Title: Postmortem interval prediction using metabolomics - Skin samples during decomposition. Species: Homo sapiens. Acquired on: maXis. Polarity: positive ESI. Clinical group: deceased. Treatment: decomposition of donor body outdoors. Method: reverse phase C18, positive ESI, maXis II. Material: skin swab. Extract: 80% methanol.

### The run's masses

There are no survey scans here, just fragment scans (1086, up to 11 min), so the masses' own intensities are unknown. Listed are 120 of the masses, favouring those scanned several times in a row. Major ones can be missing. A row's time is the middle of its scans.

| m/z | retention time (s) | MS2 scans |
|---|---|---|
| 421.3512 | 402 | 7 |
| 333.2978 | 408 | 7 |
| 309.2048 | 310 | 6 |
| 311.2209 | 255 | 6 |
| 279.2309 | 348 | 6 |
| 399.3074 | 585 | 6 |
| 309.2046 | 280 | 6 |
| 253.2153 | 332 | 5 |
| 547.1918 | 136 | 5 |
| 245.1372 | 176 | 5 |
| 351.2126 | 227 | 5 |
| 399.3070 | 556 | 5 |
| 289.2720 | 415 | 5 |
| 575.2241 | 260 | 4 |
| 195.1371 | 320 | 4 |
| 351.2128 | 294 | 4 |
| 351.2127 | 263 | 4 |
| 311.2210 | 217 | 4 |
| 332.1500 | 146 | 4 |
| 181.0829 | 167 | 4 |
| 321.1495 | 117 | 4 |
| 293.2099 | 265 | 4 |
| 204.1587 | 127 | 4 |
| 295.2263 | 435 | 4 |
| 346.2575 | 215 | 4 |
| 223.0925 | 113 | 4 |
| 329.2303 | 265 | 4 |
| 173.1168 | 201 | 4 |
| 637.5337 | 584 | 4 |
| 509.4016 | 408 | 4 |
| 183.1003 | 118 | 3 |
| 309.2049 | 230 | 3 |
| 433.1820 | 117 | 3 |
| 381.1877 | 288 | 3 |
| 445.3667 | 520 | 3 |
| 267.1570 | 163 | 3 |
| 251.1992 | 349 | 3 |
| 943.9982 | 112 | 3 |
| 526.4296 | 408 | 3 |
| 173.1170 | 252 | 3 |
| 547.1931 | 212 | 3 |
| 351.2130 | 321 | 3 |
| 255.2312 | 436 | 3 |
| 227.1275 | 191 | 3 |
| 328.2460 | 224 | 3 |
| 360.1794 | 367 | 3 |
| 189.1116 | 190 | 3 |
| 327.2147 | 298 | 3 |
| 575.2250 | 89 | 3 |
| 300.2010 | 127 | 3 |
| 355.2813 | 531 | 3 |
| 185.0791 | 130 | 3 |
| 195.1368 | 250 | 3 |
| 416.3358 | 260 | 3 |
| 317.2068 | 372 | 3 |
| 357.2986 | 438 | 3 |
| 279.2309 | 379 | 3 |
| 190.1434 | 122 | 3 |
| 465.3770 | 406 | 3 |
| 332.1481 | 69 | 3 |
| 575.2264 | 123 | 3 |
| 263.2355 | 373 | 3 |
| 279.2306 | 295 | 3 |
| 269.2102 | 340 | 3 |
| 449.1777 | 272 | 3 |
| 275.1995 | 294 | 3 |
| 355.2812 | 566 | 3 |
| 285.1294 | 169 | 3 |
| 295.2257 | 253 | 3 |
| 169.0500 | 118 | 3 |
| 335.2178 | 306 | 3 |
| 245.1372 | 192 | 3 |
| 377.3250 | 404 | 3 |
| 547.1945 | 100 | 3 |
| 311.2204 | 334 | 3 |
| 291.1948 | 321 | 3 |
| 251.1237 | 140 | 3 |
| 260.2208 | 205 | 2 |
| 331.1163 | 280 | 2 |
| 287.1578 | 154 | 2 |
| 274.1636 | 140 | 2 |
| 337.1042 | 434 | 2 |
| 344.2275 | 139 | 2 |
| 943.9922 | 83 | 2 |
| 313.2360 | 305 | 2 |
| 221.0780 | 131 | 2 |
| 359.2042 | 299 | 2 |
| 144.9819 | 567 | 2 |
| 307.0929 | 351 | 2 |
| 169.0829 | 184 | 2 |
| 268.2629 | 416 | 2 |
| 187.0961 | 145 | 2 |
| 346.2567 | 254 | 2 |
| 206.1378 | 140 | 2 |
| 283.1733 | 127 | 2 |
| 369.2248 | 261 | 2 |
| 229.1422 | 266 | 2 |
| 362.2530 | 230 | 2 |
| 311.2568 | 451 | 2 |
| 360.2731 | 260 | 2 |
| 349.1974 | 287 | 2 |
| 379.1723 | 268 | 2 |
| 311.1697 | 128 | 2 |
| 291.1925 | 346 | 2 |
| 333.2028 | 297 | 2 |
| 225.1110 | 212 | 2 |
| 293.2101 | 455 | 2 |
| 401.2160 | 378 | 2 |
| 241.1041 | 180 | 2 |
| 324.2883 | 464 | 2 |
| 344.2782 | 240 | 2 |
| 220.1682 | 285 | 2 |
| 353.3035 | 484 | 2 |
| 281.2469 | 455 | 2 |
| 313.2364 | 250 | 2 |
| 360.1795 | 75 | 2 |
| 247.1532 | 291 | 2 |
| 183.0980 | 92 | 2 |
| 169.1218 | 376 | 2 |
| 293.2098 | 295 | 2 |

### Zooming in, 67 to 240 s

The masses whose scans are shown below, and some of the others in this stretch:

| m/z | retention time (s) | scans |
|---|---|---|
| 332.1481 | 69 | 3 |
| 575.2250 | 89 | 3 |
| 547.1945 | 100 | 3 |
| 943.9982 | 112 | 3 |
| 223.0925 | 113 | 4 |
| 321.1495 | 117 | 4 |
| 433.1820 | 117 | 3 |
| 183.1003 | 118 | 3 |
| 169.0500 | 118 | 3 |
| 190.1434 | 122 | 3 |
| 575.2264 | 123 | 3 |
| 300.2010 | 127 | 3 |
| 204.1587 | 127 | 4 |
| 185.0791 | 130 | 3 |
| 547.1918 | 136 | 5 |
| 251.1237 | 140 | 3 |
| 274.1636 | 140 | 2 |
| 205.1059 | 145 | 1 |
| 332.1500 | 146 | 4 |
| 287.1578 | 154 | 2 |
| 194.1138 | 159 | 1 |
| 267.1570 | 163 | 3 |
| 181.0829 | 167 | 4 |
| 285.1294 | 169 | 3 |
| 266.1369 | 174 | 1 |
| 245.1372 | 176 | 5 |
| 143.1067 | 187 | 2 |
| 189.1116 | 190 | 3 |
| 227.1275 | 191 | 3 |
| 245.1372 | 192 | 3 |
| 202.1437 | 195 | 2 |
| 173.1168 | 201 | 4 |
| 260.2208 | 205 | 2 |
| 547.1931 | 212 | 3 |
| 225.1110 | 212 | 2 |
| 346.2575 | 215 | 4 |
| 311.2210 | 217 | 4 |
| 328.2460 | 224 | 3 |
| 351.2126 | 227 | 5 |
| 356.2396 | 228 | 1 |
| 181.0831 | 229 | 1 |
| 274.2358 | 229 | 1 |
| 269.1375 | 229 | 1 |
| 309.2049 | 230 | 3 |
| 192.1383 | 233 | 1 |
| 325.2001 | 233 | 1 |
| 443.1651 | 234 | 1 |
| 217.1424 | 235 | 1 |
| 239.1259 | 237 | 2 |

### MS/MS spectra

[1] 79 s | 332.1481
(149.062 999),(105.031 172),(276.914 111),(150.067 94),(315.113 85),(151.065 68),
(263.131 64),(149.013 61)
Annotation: C18H18O5, seen as [M+NH4]+; assigned to Diethylene glycol dibenzoate, O=C(OCCOCCOC(=O)c1ccccc1)c1ccccc1. Likely class: Benzene and substituted derivatives.
Structure candidates for C18H18O5 [M+NH4]+, most likely first: Diethylene glycol dibenzoate, O=C(OCCOCCOC(=O)c1ccccc1)c1ccccc1: 0.95; something else: 0.05
Peaks: 149.062: C9H9O2+ (*CCOC(=O)c1ccccc1)

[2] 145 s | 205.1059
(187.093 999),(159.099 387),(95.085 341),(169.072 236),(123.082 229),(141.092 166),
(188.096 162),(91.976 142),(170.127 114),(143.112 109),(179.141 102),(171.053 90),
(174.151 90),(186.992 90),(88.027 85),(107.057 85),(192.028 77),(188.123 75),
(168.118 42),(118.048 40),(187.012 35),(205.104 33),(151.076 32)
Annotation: Tentative composition C9H17O5+. This ion alone may not settle the call.

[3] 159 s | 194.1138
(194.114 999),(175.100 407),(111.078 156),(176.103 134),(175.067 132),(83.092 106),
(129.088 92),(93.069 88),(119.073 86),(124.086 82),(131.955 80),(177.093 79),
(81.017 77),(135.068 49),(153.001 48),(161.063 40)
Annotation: Tentative composition C9H17NNaO2+. This ion alone may not settle the call.

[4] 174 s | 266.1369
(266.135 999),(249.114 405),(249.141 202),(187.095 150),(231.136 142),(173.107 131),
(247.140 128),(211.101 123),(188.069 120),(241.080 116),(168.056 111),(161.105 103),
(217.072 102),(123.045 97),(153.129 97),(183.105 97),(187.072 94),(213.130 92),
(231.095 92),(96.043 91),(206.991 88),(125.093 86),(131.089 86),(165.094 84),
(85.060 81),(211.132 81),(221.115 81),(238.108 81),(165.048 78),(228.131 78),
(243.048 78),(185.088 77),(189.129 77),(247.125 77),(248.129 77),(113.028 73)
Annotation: Losses from the precursor: H2O to 248.129, C2H4 to 238.108, CH3NO to 221.115.

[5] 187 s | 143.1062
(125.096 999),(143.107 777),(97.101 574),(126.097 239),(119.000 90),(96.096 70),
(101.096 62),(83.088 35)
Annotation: Composition C8H15O2+; not identified further. Likely class: Lactones. Possibly formed in the source.
Peaks: 143.107: precursor; 125.096: C8H13O+ (H2O lost); 101.096: C6H13O+ (C2H2O lost); 97.101: C7H13+ (CH2O2 lost)

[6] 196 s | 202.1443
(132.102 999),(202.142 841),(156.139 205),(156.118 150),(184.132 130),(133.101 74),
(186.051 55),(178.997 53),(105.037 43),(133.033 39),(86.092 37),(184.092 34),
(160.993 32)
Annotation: Ion C10H20NO3+, likely [M+H]+ of C10H19NO3; structure open. Likely class: Carboxylic acids and derivatives.
Structure candidates for C10H19NO3 [M+H]+, most likely first: C4:0 N-Acyl Leucine, CCCC(=O)NC(CC(C)C)C(=O)O: 0.11; 4-methyl-2-(2-methylpropanoylamino)pentanoic acid, CC(C)CC(NC(=O)C(C)C)C(=O)O (in silico): 0.03; something else: 0.86
Peaks: 202.142: precursor; 184.132: C10H18NO2+ (H2O lost); 156.139: C9H18NO+ (CH2O2 lost); 132.102: C6H14NO2+ (C4H6O lost)

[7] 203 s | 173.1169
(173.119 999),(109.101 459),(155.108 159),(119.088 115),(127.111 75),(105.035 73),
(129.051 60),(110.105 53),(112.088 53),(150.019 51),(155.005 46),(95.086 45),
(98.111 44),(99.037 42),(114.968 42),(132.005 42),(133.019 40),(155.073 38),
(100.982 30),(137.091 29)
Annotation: Ion C9H17O3+, likely [M+H]+ of C9H16O3; structure open.
Structure candidates for C9H16O3 [M+H]+, most likely first: 5-(2-hydroxyethyl)-3,3,5-trimethyloxolan-2-one, CC1(CCO)CC(C)(C)C(=O)O1: 0.14; Hexacyclonate, O=C(O)CC1(CO)CCCCC1: 0.08; 5-(hydroxymethyl)-3-methyl-3-propyloxolan-2-one, CCCC1(C)CC(CO)OC1=O: 0.07; something else: 0.71
Peaks: 173.119: precursor; 155.108: C9H15O2+ (H2O lost); 127.111: C8H15O+ (CH2O2 lost); 109.101: C8H13+ (CH2O2 + H2O lost); 95.086: C7H11+ (C2H6O3 lost)

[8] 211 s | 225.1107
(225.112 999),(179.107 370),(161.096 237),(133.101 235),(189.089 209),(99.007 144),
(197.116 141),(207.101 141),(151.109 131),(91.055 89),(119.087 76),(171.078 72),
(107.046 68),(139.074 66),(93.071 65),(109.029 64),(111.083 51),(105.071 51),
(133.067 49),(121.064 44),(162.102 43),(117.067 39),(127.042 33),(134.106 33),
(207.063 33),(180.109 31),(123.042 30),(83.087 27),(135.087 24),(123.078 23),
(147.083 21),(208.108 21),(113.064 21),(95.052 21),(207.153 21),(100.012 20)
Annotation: Composition C12H17O4+; not identified further.
Peaks: 225.112: precursor; 207.101: C12H15O3+ (H2O lost); 197.116: C11H17O3+ (CO lost); 179.107: C11H15O2+ (CH2O2 lost); 161.096: C11H13O+ (CH2O2 + H2O lost); 139.074: C8H11O2+ (C4H6O2 lost); 133.101: C10H13+ (C2H4O4 lost); 121.064: C8H9O+ (C4H8O3 lost); 119.087: C9H11+ (C3H6O4 lost); 109.029: C6H5O2+ (C6H12O2 lost); 105.071: C8H9+ (C4H8O4 lost); 99.007: C4H3O3+ (C8H14O lost); 93.071: C7H9+ (C5H8O4 lost); 91.055: C7H7+ (C5H10O4 lost); 83.087: C6H11+ (C6H6O4 lost)

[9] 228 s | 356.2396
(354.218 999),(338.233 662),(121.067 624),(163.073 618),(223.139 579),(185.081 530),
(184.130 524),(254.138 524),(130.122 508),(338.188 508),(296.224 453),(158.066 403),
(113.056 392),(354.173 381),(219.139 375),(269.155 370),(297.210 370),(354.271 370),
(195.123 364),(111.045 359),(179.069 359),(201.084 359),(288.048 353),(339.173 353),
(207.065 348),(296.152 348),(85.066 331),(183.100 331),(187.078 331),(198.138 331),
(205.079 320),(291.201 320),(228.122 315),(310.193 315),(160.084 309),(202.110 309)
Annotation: Tentative composition C19H34NO5+. The call may need more than this one scan.

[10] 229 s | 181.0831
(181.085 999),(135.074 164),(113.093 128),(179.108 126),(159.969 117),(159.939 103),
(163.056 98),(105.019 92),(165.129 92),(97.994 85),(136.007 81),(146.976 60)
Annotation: Tentative composition C8H14NaO3+. A better scan would help confirm this.

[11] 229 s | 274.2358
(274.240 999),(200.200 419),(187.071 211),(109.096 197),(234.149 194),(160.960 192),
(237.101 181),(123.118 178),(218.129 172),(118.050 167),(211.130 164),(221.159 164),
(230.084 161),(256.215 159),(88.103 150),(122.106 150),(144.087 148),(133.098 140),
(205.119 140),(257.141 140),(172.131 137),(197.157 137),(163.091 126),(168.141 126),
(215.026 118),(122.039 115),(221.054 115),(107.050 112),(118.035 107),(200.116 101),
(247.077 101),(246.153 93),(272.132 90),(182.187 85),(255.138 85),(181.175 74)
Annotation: Tentative composition C15H32NO3+. A better scan would help confirm this. Some main peaks are unassigned, so the spectrum may be mixed.

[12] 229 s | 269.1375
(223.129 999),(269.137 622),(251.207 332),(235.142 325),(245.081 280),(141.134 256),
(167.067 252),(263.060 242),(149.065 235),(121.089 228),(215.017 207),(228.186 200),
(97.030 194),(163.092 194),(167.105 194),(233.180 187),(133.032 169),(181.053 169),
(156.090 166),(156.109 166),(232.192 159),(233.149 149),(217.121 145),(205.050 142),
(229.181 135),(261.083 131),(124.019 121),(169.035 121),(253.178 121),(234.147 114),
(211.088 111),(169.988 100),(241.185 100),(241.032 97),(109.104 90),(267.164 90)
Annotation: Tentative composition C14H21O5+. A better scan would help confirm this. Some main peaks are unassigned, so the spectrum may be mixed.

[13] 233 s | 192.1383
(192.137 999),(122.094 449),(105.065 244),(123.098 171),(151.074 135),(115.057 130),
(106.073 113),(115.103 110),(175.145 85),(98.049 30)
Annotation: Composition C12H18NO+; not identified further. A better scan would help confirm this. Some main peaks are unassigned, so the spectrum may be mixed.

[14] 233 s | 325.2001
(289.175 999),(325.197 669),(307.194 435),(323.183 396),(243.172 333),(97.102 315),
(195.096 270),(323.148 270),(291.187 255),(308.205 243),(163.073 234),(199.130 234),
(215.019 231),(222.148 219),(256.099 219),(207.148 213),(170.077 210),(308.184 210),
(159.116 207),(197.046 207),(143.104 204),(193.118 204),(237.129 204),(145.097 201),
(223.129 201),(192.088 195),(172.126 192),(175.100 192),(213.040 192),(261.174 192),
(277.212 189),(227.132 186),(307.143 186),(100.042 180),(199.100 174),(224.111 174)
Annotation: Low-mass fragments fit 97.102 C7H13+.

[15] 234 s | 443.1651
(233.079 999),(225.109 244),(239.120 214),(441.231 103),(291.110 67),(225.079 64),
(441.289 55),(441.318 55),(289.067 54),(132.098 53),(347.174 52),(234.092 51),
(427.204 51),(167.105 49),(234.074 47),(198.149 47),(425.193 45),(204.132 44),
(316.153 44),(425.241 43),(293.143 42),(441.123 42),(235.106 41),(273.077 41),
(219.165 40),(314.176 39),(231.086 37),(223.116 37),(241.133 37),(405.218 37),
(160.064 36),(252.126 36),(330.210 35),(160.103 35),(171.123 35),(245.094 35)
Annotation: Composition C22H28NaO8+; not identified further. A better scan would help confirm this.
Peaks: 291.110: C12H19O8+ (C10H9Na lost); 289.067: C13H14NaO6+ (C9H14O2 lost); 273.077: C15H13O5+ (C7H15NaO3 lost); 225.109: C10H18NaO4+; 167.105: C8H16NaO2+

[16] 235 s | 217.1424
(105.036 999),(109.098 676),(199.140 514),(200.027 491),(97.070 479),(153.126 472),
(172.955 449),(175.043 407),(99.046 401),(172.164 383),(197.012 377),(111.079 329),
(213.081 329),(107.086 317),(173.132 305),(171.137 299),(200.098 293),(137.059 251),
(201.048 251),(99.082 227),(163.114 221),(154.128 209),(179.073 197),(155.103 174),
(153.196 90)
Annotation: Losses from the precursor: CH2O2 to 171.137, CH2O2 + H2O to 153.126.

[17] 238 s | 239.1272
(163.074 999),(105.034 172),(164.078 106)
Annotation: Ion C13H19O4+, likely [M+H]+ of C13H18O4; structure open. Likely class: Benzene and substituted derivatives.
Peaks: 163.074: C10H11O2+ (C3H8O2 lost); 105.034: C7H5O+ (C6H14O3 lost)

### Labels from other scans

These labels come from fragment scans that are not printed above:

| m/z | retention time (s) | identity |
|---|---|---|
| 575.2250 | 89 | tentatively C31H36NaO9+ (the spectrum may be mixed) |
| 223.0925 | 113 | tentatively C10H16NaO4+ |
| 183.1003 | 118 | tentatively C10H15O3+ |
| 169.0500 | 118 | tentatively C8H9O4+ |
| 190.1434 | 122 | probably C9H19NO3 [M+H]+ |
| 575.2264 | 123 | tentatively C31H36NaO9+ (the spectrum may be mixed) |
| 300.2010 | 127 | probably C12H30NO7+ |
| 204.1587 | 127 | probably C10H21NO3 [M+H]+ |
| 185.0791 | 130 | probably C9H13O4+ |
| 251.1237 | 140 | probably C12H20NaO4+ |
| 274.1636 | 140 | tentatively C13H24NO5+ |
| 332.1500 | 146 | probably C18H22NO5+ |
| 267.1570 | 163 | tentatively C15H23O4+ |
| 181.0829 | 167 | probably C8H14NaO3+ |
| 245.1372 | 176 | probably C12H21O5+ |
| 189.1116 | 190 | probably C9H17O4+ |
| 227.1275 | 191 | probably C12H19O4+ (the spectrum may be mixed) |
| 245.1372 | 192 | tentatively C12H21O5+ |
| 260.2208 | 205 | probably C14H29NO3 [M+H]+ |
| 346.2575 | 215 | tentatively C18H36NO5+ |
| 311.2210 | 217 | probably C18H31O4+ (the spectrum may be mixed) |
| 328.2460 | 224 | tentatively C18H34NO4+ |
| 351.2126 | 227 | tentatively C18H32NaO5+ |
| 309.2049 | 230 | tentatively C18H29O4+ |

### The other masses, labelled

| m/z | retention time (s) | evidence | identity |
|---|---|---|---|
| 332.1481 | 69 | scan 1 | Diethylene glycol dibenzoate, C18H18O5 [M+NH4]+, usually a lab contaminant |
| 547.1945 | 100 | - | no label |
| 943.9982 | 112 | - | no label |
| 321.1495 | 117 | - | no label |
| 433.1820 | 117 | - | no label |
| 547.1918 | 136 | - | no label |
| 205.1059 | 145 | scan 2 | tentatively C9H17O5+ |
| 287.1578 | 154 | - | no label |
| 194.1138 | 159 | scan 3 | tentatively C9H17NNaO2+ |
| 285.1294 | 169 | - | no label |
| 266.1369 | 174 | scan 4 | no label |
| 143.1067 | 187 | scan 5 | C8H15O2+ |
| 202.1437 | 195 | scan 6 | probably C10H19NO3 [M+H]+ |
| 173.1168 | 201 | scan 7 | probably C9H16O3 [M+H]+ |
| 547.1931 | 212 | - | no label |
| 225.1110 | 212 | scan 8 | C12H17O4+ |
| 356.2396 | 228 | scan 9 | tentatively C19H34NO5+ |
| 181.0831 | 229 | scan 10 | tentatively C8H14NaO3+ |
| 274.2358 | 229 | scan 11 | tentatively C15H32NO3+ (the spectrum may be mixed) |
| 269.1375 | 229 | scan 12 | tentatively C14H21O5+ (the spectrum may be mixed) |
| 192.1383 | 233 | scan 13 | probably C12H18NO+ (the spectrum may be mixed) |
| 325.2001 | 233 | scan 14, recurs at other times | no label (perhaps background, or a peak's tail) |
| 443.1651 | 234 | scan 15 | probably C22H28NaO8+ |
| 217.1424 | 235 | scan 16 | no label |
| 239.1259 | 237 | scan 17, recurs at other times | probably C13H18O4 [M+H]+ (perhaps background, or a peak's tail) |